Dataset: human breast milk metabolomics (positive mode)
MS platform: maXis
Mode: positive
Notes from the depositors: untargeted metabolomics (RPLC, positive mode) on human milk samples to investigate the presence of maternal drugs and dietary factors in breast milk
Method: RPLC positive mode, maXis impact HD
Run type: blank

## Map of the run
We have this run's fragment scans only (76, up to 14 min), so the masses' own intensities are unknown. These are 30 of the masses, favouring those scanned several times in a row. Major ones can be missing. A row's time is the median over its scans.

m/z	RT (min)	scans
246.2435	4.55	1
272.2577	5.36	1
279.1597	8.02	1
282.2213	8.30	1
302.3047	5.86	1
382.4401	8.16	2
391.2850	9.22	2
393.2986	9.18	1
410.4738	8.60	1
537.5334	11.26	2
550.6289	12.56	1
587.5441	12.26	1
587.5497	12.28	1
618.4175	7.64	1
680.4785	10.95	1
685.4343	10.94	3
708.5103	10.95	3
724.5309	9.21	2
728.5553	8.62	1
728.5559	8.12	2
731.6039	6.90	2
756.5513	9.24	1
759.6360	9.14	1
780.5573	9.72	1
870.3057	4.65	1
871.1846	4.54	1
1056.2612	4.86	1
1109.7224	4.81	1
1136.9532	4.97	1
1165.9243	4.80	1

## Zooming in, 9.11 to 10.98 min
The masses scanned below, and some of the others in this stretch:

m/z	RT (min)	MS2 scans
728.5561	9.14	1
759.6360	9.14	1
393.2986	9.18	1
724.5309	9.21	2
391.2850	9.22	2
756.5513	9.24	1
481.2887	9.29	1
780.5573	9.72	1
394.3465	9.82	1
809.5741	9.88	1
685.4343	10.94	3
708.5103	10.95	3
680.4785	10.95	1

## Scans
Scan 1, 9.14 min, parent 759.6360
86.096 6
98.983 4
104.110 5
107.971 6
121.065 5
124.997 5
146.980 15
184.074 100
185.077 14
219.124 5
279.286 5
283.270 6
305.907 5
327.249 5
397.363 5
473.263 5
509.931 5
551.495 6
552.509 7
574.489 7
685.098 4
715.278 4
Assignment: Likely the lipid SM 38:1;O2 (C43H87N2O6P, [M+H]+).
Fragment ions: m/z 86.096 C5H12N+; m/z 121.065 C8H9O+; m/z 124.997 C4HN2O3+

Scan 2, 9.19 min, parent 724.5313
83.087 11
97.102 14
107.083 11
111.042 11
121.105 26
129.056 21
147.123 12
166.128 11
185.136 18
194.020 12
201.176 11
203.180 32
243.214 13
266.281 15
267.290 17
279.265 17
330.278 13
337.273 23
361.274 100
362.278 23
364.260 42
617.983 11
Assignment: Ion formula C41H75NO7P+; adduct and structure open. Class: Glycerophospholipids.
Fragment ions: m/z 83.087 C6H11+; m/z 97.102 C7H13+; m/z 129.056 C6H9O3+; m/z 194.020 C5H9NO5P+; m/z 203.180 C15H23+; m/z 330.278 C22H36NO+; m/z 337.273 C21H37O3+; m/z 361.274 C23H37O3+; m/z 364.260 C18H39NO4P+

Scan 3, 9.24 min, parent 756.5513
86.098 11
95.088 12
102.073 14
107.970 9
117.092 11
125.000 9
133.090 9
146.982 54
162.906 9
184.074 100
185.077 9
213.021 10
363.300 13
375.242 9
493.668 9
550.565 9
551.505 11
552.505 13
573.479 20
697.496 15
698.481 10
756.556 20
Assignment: Ion C42H79NO8P+, likely [M+H-H2O]+ of C42H80NO9P; structure open.
Fragment ions: m/z 86.098 C5H12N+; m/z 117.092 C6H13O2+; m/z 125.000 C2H6O4P+; m/z 551.505 C35H67O4+; m/z 698.481 C38H69NO8P+ (C4H10 lost); m/z 756.556 C42H79NO8P+ precursor

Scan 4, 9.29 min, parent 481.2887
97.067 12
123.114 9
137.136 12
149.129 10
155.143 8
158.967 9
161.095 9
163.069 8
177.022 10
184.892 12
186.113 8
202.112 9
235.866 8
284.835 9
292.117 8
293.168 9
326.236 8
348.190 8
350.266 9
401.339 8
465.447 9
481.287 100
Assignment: Best ion formula, uncertain: C30H38N2NaO2+. This ion alone may not settle the call.

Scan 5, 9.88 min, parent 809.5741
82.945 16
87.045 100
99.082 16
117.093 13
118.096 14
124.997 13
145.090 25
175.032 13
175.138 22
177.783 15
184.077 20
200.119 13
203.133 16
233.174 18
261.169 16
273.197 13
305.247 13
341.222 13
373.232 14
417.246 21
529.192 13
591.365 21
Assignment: Low-mass fragments fit 117.093 C6H13O2+, 87.045 C4H7O2+. Formula: undetermined. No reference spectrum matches.

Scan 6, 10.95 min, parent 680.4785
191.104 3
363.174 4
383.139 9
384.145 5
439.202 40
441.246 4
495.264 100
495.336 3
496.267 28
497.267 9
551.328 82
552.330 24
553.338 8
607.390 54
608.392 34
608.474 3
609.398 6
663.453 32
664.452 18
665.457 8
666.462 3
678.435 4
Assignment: Ion formula C42H67NO4P+; adduct and structure open. Class: Organic phosphoric acids and derivatives.
Fragment ions: m/z 383.139 C22H24O4P+; m/z 439.202 C26H32O4P+; m/z 495.264 C30H40O4P+ (C12H27N lost); m/z 551.328 C34H48O4P+ (C8H19N lost); m/z 607.390 C38H56O4P+ (C4H11N lost); m/z 608.392 C37H55NO4P+ (C5H12 lost); m/z 663.453 C42H64O4P+ (NH3 lost); m/z 664.452 C41H63NO4P+ (CH4 lost)

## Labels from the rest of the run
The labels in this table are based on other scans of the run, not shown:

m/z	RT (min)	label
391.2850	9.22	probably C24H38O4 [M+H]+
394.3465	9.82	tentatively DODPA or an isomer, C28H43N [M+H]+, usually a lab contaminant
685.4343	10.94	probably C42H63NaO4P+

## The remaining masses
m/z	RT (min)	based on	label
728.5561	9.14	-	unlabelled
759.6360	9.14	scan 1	likely SM 38:1;O2, C43H87N2O6P [M+H]+
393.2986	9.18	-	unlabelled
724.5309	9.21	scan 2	C41H75NO7P+
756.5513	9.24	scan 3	probably C42H80NO9P [M+H-H2O]+
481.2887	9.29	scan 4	tentatively C30H38N2NaO2+
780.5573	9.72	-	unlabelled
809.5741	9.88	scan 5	unlabelled
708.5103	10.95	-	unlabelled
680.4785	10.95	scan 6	C42H67NO4P+